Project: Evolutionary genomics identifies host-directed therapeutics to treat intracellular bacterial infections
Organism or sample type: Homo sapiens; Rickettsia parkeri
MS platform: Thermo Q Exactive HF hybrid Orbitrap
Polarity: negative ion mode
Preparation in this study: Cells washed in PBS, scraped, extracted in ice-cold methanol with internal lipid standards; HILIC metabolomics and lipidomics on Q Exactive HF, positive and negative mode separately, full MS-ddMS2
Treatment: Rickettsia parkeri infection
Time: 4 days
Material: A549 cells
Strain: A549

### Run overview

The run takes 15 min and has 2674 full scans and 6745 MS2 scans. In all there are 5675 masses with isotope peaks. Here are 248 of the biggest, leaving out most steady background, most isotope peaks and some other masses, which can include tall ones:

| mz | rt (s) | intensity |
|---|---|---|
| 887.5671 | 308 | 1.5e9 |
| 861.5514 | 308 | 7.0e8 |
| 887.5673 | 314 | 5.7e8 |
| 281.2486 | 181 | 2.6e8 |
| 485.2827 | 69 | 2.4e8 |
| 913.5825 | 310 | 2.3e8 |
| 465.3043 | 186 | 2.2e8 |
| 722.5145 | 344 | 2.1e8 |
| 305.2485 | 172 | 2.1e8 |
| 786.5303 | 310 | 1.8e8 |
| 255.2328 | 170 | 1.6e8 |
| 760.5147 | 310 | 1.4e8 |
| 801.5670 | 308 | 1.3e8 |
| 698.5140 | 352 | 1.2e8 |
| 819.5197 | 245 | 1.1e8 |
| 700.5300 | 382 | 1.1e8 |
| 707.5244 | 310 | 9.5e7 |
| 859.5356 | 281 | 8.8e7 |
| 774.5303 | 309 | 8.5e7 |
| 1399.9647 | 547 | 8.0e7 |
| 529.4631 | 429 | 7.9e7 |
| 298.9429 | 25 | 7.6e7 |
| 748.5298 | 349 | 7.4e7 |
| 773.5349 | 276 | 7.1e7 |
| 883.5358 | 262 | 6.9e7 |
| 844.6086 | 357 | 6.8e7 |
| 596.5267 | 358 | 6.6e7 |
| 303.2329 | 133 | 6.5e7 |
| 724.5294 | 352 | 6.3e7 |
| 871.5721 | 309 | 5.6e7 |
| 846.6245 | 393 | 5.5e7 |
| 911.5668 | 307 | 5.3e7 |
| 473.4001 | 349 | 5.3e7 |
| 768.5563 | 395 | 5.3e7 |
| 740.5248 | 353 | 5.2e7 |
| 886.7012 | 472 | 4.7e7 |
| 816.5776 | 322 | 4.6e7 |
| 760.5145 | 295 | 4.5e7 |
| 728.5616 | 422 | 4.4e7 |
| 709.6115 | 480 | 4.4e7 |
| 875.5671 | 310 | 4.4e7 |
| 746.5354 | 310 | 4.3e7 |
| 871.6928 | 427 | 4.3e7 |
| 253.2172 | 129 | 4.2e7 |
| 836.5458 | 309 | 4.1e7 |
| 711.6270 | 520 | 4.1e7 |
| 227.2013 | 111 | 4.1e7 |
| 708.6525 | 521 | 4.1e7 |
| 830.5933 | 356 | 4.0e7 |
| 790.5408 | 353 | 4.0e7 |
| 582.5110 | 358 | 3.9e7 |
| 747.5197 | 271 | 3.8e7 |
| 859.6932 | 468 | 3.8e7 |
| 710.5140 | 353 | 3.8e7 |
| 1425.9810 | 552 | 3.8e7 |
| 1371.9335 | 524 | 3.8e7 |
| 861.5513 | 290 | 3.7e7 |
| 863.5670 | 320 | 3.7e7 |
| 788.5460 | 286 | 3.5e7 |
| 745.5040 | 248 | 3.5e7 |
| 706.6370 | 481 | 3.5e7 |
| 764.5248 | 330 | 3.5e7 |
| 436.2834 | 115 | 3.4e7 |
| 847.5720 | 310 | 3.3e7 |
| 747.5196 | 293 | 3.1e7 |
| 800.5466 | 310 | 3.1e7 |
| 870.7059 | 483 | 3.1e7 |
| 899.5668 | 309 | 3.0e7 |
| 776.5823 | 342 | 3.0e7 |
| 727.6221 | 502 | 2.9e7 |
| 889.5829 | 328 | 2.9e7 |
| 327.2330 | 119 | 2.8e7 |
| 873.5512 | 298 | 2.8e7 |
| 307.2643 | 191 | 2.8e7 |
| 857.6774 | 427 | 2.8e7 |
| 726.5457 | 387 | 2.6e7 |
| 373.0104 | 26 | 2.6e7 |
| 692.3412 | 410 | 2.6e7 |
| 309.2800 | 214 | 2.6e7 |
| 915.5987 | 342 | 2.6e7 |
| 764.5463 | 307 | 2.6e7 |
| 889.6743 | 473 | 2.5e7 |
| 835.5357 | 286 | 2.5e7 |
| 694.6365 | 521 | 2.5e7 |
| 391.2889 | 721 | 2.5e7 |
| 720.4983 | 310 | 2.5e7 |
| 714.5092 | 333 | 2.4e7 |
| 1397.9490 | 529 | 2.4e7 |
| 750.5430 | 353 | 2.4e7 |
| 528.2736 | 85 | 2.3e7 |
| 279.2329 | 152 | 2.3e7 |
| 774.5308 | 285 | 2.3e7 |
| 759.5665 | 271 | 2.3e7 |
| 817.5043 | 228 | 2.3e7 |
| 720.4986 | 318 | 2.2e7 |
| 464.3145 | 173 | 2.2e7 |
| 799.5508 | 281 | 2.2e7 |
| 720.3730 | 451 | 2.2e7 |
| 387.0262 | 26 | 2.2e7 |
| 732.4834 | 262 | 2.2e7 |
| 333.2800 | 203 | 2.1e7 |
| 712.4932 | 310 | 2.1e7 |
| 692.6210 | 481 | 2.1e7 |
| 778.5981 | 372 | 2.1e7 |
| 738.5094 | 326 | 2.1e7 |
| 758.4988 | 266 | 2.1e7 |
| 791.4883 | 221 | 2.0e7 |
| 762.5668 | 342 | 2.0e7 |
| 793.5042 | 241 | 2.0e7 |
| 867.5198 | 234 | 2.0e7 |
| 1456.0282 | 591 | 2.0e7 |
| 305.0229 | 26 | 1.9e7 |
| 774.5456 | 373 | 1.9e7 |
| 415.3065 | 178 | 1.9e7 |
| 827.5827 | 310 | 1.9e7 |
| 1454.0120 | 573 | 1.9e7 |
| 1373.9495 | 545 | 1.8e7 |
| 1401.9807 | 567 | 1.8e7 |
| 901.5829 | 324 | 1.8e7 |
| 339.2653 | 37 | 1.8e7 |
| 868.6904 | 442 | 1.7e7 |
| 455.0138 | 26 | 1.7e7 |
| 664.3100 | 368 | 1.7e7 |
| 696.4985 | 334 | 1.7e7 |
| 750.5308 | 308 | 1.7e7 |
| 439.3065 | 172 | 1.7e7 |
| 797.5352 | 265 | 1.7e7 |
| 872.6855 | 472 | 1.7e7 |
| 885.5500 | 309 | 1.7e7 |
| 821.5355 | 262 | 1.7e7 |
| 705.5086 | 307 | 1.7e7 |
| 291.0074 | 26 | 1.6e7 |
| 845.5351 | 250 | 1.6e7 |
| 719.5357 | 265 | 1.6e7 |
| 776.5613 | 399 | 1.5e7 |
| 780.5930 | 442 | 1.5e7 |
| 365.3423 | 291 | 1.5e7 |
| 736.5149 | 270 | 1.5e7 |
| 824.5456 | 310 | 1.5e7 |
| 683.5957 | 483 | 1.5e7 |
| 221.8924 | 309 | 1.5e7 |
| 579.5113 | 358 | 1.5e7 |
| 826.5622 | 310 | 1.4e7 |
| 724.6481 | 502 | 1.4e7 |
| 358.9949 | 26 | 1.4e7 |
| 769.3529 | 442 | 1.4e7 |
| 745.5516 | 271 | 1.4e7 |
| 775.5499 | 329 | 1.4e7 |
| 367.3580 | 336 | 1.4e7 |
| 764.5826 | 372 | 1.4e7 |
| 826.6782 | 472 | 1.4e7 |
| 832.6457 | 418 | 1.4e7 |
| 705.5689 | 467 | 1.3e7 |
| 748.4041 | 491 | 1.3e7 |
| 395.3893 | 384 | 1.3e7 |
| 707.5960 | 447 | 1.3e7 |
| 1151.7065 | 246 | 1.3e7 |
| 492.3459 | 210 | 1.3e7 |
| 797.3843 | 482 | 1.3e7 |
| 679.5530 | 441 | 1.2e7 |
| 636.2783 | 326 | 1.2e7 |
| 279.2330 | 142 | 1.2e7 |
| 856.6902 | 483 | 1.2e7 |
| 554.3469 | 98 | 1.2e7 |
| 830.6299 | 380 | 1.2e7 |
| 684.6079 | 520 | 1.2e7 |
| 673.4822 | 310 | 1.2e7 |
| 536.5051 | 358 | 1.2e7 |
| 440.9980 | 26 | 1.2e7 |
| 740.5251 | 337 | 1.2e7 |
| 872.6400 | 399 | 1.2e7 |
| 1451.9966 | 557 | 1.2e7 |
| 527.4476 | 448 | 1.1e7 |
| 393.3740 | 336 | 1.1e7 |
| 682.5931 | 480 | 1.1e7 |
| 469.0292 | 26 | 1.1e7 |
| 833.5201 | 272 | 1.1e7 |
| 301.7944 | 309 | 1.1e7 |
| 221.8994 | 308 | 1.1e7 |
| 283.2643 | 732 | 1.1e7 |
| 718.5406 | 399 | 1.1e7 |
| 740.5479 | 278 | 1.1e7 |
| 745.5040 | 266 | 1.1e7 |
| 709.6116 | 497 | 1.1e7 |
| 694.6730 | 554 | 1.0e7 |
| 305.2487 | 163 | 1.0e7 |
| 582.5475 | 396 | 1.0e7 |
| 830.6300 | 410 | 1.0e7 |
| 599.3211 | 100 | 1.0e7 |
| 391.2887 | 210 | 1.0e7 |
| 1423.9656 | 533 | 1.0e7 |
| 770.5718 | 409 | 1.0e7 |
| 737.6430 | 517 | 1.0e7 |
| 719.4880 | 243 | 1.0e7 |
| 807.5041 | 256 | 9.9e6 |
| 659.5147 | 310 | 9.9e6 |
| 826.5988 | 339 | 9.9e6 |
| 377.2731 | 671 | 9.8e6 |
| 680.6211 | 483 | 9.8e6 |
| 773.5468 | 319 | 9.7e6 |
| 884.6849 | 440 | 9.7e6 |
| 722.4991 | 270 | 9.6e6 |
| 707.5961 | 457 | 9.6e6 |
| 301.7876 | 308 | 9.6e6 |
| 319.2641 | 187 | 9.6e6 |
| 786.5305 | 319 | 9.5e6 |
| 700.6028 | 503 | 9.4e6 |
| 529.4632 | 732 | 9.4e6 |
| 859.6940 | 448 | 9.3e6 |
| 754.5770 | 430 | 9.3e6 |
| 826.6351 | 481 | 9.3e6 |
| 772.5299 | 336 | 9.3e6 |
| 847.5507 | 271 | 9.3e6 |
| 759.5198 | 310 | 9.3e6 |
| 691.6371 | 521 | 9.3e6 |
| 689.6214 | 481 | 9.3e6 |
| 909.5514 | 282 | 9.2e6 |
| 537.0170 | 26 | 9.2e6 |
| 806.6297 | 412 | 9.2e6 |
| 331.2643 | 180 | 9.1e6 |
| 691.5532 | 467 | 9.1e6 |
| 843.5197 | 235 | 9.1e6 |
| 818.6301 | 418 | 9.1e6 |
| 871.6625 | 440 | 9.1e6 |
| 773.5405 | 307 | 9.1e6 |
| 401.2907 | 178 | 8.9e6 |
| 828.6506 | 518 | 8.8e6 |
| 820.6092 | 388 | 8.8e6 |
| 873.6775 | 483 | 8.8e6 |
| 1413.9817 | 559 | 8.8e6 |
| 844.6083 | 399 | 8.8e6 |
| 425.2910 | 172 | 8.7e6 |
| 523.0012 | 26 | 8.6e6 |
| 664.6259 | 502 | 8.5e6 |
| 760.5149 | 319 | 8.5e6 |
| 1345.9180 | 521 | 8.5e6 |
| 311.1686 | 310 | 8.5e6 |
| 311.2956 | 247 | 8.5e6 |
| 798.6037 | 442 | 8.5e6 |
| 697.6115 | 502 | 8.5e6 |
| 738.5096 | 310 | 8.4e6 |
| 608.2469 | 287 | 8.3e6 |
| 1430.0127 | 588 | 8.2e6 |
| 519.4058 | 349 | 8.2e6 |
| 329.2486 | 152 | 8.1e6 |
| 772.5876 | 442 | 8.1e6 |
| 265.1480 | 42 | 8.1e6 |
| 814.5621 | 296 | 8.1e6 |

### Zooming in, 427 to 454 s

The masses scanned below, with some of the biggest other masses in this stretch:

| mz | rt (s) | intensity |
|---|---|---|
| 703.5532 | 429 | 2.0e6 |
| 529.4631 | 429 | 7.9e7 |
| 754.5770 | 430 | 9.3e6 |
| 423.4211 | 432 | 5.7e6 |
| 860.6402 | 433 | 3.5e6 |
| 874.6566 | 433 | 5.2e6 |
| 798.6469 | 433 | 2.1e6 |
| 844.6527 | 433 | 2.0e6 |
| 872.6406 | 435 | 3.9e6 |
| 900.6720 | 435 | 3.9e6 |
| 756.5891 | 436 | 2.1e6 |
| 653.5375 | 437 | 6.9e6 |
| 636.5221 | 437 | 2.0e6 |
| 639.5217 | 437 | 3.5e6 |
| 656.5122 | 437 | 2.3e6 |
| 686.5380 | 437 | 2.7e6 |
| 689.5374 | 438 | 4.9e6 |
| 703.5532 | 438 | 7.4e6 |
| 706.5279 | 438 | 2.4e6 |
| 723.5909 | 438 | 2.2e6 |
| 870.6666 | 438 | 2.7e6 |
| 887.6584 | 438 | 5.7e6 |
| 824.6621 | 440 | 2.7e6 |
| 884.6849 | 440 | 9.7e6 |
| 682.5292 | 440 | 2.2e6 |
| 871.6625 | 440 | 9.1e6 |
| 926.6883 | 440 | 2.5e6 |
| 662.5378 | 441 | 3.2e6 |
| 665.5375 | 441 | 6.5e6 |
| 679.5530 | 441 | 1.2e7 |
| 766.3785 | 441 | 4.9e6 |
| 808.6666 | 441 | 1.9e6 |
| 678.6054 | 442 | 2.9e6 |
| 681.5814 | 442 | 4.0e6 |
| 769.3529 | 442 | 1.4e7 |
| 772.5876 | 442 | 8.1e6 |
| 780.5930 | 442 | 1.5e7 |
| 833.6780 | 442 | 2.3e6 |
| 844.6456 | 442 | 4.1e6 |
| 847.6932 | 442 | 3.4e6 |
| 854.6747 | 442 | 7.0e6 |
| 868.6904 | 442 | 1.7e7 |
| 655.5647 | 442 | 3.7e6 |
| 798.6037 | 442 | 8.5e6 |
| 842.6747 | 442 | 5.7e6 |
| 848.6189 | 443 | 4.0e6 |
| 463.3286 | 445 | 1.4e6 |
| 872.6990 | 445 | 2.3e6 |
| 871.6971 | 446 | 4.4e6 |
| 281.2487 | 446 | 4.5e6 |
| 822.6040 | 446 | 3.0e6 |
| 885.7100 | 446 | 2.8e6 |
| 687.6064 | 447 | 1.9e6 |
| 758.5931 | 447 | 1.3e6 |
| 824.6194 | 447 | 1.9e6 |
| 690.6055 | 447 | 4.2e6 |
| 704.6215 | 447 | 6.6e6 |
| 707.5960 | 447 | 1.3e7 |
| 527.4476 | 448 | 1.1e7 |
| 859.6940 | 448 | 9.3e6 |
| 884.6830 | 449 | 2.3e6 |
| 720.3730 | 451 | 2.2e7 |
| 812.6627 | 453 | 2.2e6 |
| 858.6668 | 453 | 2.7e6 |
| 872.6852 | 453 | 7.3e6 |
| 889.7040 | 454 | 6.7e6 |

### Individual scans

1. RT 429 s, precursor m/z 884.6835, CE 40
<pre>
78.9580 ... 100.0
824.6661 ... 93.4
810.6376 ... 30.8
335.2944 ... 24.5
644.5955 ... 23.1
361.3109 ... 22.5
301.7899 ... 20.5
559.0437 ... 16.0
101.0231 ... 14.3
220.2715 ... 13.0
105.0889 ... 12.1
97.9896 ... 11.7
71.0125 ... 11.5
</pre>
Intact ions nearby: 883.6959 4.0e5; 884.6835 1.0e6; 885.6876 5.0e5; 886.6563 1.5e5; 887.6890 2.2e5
Composition C50H94NO11-; not identified further.

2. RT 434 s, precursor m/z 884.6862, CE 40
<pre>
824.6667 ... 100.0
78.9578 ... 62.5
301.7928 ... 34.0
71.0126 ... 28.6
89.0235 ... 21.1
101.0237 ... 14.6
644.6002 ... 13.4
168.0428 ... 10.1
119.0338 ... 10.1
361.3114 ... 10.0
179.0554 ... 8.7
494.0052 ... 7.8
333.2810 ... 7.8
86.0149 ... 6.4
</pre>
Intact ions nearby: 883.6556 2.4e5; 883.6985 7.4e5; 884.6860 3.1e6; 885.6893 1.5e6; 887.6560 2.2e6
Composition C50H94NO11-; not identified further.

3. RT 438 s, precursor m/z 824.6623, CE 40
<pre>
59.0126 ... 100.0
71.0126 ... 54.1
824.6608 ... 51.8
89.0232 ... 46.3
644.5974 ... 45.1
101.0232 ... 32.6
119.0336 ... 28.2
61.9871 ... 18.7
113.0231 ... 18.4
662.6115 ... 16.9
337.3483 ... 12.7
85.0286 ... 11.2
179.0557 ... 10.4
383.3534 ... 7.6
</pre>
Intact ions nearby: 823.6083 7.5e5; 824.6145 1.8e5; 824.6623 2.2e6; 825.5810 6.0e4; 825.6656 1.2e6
Comes out with scan 1, and the two masses fit one molecule, C48H91NO9, as [M+CH3COO]- there and [M-H]- here. So this ion is probably C48H90NO9-.

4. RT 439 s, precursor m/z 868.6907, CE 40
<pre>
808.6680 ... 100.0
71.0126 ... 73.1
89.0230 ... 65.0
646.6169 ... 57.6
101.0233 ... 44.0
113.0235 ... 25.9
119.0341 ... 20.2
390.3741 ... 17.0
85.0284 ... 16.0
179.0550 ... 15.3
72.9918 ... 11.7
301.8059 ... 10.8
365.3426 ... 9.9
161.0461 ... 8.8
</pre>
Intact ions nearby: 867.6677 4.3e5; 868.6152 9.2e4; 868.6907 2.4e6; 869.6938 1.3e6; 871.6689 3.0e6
Likely formula C48H91NO8 ([M+CH3COO]-, ion C50H94NO10-).

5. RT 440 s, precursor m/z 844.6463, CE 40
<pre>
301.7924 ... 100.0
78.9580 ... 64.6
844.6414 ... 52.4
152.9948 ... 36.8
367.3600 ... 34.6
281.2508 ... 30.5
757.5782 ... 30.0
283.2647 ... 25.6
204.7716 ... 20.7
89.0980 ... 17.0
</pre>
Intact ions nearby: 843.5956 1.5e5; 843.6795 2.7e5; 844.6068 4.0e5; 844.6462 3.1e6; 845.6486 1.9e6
Comes out with scan 4, and the two masses fit one molecule, C48H91NO8, as [M+CH3COO]- there and [M+Cl]- here. The ion is then C48H91ClNO8-.

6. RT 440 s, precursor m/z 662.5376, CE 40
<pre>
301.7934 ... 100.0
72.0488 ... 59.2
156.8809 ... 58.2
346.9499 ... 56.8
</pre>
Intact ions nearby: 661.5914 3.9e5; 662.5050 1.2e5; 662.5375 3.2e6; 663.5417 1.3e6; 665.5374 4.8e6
Likely inorganic or metal-containing ion.

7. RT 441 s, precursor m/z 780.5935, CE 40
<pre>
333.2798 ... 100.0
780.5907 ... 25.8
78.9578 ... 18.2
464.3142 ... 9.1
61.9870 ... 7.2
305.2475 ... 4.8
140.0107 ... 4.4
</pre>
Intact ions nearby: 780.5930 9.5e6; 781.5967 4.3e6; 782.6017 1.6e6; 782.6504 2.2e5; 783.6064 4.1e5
Tentatively the lipid PE O-40:4 (C45H84NO7P, [M-H]-).
Fragment ions: 140.0107 = C2H7NO4P-; 305.2475 = C20H33O2-; 333.2798 = C22H37O2-; 464.3142 = C23H47NO6P-; 780.5907 = C45H83NO7P- (precursor)

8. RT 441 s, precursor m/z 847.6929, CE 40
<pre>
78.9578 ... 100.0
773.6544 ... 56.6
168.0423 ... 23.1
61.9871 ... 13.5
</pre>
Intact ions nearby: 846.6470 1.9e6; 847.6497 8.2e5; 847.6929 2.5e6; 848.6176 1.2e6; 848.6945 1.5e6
Composition C47H96N2O8P-; not identified further.

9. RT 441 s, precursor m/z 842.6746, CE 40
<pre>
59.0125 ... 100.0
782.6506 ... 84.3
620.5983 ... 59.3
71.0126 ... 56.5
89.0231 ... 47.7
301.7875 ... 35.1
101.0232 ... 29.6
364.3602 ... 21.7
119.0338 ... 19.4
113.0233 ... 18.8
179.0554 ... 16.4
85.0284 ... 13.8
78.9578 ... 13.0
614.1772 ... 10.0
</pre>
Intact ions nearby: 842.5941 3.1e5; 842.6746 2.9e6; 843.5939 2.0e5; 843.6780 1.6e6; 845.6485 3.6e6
Composition C48H92NO10-; not identified further.

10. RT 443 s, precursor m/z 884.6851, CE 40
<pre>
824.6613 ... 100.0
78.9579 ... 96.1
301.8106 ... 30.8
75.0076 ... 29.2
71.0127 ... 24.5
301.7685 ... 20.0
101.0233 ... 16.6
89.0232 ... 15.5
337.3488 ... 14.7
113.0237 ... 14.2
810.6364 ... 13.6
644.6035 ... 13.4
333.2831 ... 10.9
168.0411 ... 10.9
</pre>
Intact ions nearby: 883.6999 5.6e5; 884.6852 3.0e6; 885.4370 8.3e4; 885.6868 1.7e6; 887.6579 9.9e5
Best ion formula, uncertain: C50H94NO11-. A better scan would help confirm this.

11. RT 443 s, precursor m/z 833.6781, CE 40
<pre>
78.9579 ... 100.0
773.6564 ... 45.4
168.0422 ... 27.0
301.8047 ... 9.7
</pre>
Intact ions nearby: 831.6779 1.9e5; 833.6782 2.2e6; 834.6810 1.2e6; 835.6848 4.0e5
Lipid: SM 40:0;O2 (C45H93N2O6P, [M+HCOO]-). Sum composition; the individual chains are not resolved.
Fragment ions: 168.0422 = C4H11NO4P-

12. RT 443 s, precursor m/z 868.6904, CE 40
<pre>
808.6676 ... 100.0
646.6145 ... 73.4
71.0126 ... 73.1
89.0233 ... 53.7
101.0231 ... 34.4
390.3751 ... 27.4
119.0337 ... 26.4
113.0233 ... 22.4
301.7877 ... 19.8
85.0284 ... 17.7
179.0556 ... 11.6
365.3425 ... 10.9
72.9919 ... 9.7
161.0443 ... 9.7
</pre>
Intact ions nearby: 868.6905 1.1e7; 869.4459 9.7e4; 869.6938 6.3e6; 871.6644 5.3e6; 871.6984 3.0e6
Likely formula C48H91NO8 ([M+CH3COO]-, ion C50H94NO10-).

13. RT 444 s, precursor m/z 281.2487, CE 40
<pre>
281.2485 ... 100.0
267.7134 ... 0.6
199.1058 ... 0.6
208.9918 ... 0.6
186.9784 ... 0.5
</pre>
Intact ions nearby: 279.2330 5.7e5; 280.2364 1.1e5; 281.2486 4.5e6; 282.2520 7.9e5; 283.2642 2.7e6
Best ion formula, uncertain: C18H33O2-. A better scan would help confirm this.

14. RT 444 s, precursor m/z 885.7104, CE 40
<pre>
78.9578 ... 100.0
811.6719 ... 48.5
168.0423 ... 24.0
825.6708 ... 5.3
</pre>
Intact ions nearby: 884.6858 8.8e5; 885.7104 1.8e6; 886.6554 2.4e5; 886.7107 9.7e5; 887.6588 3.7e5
Composition C50H98N2O8P-; not identified further.

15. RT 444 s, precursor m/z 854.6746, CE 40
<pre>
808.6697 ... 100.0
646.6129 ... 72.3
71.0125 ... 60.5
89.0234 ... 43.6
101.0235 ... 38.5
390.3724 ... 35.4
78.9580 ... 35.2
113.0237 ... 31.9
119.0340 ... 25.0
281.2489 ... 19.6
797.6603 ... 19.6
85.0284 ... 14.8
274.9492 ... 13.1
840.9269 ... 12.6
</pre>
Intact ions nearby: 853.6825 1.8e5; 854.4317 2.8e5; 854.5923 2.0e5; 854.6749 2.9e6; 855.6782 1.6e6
Appears at about the same time as scan 4, and the two masses fit one molecule, C48H91NO8, as [M+CH3COO]- there and [M+HCOO]- here. So this ion is probably C49H92NO10-.

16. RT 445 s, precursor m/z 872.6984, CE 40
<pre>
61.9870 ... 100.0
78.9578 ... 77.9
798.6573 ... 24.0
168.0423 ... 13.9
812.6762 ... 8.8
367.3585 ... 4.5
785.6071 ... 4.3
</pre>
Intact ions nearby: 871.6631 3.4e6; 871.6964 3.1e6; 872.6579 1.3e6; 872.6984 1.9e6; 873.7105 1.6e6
Best ion formula, uncertain: C49H96N2O8P-. The selected precursor is its M+1 isotope peak.

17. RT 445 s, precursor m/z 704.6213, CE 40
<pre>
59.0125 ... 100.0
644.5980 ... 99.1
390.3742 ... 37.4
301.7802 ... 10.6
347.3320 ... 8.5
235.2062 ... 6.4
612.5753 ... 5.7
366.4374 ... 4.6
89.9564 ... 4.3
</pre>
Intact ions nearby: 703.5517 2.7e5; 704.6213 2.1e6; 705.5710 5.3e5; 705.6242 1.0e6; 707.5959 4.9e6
Composition C44H82NO5-; not identified further. Class: Sphingolipids.
Fragment ions: 235.2062 = C16H27O-; 347.3320 = C24H43O-; 390.3742 = C26H48NO-; 644.5980 = C42H78NO3- (C2H4O2 lost)

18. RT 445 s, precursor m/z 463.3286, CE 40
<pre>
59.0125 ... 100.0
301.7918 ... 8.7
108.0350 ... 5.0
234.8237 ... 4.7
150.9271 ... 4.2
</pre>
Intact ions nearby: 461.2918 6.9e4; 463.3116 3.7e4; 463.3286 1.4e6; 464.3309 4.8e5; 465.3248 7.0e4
Best ion formula, uncertain: C24H47O8-.

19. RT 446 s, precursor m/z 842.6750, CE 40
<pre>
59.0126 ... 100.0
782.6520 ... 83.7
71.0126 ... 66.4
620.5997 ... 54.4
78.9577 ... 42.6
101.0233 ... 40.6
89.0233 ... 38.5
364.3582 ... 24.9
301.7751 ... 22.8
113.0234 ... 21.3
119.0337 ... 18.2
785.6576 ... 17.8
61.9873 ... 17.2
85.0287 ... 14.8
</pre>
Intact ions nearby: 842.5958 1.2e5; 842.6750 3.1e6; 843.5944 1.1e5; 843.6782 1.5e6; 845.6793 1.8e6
Composition C48H92NO10-; not identified further.

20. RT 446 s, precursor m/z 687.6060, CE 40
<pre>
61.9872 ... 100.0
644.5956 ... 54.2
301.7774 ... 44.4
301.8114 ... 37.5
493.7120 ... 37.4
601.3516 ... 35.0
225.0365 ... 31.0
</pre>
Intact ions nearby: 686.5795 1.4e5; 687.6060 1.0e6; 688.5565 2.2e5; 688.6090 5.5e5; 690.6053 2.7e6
Likely inorganic or metal-containing ion.

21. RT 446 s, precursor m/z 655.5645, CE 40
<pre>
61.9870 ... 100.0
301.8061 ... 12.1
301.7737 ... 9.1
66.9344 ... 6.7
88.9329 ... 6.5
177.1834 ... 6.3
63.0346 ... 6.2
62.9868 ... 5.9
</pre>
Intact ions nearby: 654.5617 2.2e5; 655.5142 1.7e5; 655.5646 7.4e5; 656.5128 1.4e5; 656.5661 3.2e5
Likely inorganic or metal-containing ion.

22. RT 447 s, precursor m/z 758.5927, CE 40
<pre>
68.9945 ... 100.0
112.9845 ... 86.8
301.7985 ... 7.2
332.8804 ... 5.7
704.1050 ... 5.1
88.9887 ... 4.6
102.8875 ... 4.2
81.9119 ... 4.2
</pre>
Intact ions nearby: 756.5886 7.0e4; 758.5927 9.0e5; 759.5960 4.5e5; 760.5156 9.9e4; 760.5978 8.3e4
Comes out with scan 17, and together they fit one molecule, C42H79NO3, as [M+CH3COO]- there and [M+CF3COO]- here. Going by this scan only: Best ion formula, uncertain: C44H81NNaO7-. Another ion of the same compound would help confirm this.

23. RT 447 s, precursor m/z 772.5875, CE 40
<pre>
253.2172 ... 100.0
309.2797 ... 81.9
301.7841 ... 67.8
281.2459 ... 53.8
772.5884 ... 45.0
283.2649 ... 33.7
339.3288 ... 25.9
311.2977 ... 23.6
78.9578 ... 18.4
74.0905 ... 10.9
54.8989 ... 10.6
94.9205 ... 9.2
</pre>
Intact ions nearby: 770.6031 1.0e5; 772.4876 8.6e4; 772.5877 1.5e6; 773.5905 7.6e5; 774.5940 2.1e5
Likely formula C43H84NO8P ([M-H]-, ion C43H83NO8P-). Class: Glycerophospholipids. A better scan would help confirm this.
Fragment ions: 253.2172 = C16H29O2-; 283.2649 = C18H35O2-; 309.2797 = C20H37O2-; 772.5884 = C43H83NO8P- (precursor)

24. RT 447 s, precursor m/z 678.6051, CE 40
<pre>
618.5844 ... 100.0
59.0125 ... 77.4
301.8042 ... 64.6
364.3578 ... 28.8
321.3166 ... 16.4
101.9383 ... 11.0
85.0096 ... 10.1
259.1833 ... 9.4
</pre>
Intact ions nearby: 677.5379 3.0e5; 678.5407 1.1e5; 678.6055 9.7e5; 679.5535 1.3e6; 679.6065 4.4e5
Best ion formula, uncertain: C42H80NO5-. A better scan would help confirm this.

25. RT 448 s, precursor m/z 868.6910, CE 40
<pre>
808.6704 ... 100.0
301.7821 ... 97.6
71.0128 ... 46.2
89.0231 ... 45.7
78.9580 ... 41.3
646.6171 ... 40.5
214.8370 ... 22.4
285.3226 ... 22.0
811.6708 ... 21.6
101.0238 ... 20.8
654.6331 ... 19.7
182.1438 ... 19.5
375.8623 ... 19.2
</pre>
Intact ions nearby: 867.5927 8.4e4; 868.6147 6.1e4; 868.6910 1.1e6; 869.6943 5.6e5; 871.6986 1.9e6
Composition C50H94NO10-; not identified further.

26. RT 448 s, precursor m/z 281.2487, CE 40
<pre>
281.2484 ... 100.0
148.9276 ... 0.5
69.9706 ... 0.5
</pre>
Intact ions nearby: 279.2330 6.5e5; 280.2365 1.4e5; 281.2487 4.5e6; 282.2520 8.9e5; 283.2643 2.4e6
Best ion formula, uncertain: C18H33O2-. A better scan would help confirm this.

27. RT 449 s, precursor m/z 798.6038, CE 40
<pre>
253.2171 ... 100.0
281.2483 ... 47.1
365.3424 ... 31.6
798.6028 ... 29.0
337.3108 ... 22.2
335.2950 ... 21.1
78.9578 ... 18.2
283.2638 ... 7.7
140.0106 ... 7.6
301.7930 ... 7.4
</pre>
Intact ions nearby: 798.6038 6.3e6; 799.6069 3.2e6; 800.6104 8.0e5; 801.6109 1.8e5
phosphatidylethanolamine; PE 40:2; C45H86NO8P; [M-H]-. Only the total of carbons and double bonds is known.
Fragment ions: 253.2171 = C16H29O2-; 281.2483 = C18H33O2-; 283.2638 = C18H35O2-; 335.2950 = C22H39O2-; 337.3108 = C22H41O2-; 365.3424 = C24H45O2-; 798.6028 = C45H85NO8P- (precursor)

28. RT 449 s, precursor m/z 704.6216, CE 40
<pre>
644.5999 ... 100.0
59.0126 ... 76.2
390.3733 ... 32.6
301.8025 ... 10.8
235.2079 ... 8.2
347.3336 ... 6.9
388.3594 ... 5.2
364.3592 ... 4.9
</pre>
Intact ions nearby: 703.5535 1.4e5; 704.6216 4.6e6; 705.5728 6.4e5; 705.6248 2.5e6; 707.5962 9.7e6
Composition C44H82NO5-; not identified further. Class: Sphingolipids.
Fragment ions: 364.3592 = C24H46NO-; 390.3733 = C26H48NO-; 644.5999 = C42H78NO3- (C2H4O2 lost)

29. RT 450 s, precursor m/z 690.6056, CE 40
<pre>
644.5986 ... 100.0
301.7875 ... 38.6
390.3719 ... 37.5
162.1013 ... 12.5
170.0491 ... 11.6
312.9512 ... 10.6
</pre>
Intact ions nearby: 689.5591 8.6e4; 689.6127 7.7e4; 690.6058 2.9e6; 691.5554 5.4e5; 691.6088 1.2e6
Comes out with scan 17, and together they fit one molecule, C42H79NO3, as [M+CH3COO]- there and [M+HCOO]- here. The ion is then C43H80NO5-.

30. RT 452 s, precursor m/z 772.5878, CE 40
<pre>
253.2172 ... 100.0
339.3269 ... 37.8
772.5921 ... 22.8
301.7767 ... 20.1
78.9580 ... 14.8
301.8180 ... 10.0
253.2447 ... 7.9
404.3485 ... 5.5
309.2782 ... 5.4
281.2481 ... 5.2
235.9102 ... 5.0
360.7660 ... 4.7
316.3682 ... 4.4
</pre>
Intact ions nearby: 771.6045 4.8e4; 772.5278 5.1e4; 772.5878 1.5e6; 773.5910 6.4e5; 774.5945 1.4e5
Likely formula C43H84NO8P ([M-H]-, ion C43H83NO8P-). Class: Glycerophospholipids.
Fragment ions: 78.9580 = O3P-; 253.2172 = C16H29O2-; 281.2481 = C18H33O2-; 339.3269 = C22H43O2-; 772.5921 = C43H83NO8P- (precursor)

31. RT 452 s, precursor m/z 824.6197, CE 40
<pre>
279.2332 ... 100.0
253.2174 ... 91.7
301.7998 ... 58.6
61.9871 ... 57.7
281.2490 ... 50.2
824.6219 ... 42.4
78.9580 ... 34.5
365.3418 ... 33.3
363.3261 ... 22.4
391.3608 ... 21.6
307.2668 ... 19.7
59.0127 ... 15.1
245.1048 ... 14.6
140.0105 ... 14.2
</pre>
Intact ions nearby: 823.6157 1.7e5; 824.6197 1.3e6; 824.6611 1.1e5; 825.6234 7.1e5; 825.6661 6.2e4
PE 42:3, C47H88NO8P, [M-H]-; phosphatidylethanolamine by its class-specific fragments.
Fragment ions: 78.9580 = O3P-; 140.0105 = C6H4O4-•; 245.1048 = C14H15NO3-•; 253.2174 = C16H29O2-; 279.2332 = C18H31O2-; 281.2490 = C18H33O2-; 363.3261 = C24H43O2-; 365.3418 = C24H45O2-; 824.6219 = C47H87NO8P- (precursor)

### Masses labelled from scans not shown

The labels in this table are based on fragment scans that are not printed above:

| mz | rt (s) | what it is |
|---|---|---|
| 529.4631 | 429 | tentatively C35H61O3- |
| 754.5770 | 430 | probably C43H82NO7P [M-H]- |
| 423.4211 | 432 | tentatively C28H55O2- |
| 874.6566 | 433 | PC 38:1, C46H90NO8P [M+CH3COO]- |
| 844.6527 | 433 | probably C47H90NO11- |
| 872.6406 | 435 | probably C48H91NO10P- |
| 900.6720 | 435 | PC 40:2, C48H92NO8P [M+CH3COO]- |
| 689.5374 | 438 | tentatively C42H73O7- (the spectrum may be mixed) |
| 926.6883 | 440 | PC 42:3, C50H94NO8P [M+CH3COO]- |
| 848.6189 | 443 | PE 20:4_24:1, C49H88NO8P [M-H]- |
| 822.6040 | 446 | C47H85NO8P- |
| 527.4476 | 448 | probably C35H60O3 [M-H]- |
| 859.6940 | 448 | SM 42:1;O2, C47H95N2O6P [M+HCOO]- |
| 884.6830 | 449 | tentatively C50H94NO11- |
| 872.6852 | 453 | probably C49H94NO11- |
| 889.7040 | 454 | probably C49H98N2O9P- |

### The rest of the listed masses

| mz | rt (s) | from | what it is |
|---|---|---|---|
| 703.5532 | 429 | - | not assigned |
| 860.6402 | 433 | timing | probably [M+HCOO]- of the molecule that gives 874.6566 (PC 38:1) |
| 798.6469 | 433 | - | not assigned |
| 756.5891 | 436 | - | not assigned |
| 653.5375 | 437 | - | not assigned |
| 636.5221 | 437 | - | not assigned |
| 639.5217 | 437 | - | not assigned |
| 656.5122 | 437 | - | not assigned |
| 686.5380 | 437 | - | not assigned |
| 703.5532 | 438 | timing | probably [M+CH3COO]- of the molecule that gives 689.5374 (tentatively C41H72O5) |
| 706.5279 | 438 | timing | probably [M+NO3]- of the molecule that gives 689.5374 (tentatively C41H72O5) |
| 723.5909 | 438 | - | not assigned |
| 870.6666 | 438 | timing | probably [M+HCOO]- of the molecule that gives 884.6849 (C48H91NO9) |
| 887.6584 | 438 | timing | probably [M+NO3]- of the molecule that gives 884.6849 (C48H91NO9) |
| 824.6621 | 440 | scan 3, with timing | probably [M-H]- of the molecule that gives 884.6849 (C48H91NO9) |
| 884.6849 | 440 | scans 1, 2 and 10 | probably C50H94NO11-, which with 824.6621, 870.6666 and 887.6584 fits [M+CH3COO]- of C48H91NO9 |
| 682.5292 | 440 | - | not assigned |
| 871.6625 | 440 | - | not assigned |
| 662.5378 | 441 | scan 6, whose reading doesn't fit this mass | not assigned |
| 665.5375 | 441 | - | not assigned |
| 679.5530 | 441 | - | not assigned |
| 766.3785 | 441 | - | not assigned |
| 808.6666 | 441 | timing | probably [M-H]- of the molecule that gives 868.6904 (C48H91NO8) |
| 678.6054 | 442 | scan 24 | tentatively C42H80NO5- |
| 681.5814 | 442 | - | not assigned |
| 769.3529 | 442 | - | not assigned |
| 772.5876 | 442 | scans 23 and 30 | probably C43H84NO8P [M-H]- |
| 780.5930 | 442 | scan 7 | tentatively PE O-40:4, C45H84NO7P [M-H]- |
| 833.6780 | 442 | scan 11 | SM 40:0;O2, C45H93N2O6P [M+HCOO]- |
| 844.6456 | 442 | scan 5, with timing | probably [M+Cl]- of the molecule that gives 868.6904 (C48H91NO8) |
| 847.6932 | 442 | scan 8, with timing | probably [M+CH3COO]- of the molecule that gives 833.6780 (SM 40:0;O2) |
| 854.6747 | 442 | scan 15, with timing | probably [M+HCOO]- of the molecule that gives 868.6904 (C48H91NO8) |
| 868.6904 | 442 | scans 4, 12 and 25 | probably C48H91NO8 [M+CH3COO]- |
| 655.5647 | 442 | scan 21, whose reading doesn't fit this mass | not assigned |
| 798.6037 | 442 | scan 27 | PE 40:2, C45H86NO8P [M-H]- |
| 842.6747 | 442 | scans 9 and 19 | probably C48H92NO10- |
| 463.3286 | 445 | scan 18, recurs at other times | tentatively C24H47O8- (perhaps background, or a peak's tail) |
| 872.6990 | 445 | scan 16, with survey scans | probably an isotope peak of 871.6971 |
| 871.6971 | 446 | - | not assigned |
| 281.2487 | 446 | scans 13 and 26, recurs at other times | tentatively C18H33O2- (perhaps background, or a peak's tail) |
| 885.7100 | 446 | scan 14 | probably C50H98N2O8P- |
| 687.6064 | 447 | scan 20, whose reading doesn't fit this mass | not assigned |
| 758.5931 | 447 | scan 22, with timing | tentatively C44H81NNaO7-, though it may just be [M+CF3COO]- of the molecule that gives 704.6215 (C42H79NO3) |
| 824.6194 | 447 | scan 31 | PE 42:3, C47H88NO8P [M-H]- |
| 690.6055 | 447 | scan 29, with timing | probably [M+HCOO]- of the molecule that gives 704.6215 (C42H79NO3) |
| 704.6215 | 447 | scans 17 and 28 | C44H82NO5-, which with 690.6055 and 707.5960 fits [M+CH3COO]- of C42H79NO3 |
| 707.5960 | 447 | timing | probably [M+NO3]- of the molecule that gives 704.6215 (C42H79NO3) |
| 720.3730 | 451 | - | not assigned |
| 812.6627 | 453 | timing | probably [M-H]- of the molecule that gives 872.6852 (C47H91NO9) |
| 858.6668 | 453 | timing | probably [M+HCOO]- of the molecule that gives 872.6852 (C47H91NO9) |

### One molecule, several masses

- At 433 s, 2 masses probably come from one molecule, PC 38:1 (C46H90NO8P): 874.6566 [M+CH3COO]- and 860.6402 [M+HCOO]-.
- At 438 s, 3 masses probably come from one molecule, C41H72O5: 689.5374 [M+HCOO]-, 703.5532 [M+CH3COO]- and 706.5279 [M+NO3]-.
- At 440 s, 4 masses probably come from one molecule, C48H91NO9: 884.6849 [M+CH3COO]-, 824.6621 [M-H]-, 870.6666 [M+HCOO]- and 887.6584 [M+NO3]-.
- At 442 s, 2 masses probably come from one molecule, SM 40:0;O2 (C45H93N2O6P): 833.6780 [M+HCOO]- and 847.6932 [M+CH3COO]-.
- At 442 s, 4 masses probably come from one molecule, C48H91NO8: 868.6904 [M+CH3COO]-, 808.6666 [M-H]-, 854.6747 [M+HCOO]- and 844.6456 [M+Cl]-.
- At 447 s, 3 masses probably come from one molecule, C42H79NO3: 704.6215 [M+CH3COO]-, 690.6055 [M+HCOO]- and 707.5960 [M+NO3]-.
- At 453 s, 3 masses probably come from one molecule, C47H91NO9: 872.6852 [M+CH3COO]-, 812.6627 [M-H]- and 858.6668 [M+HCOO]-.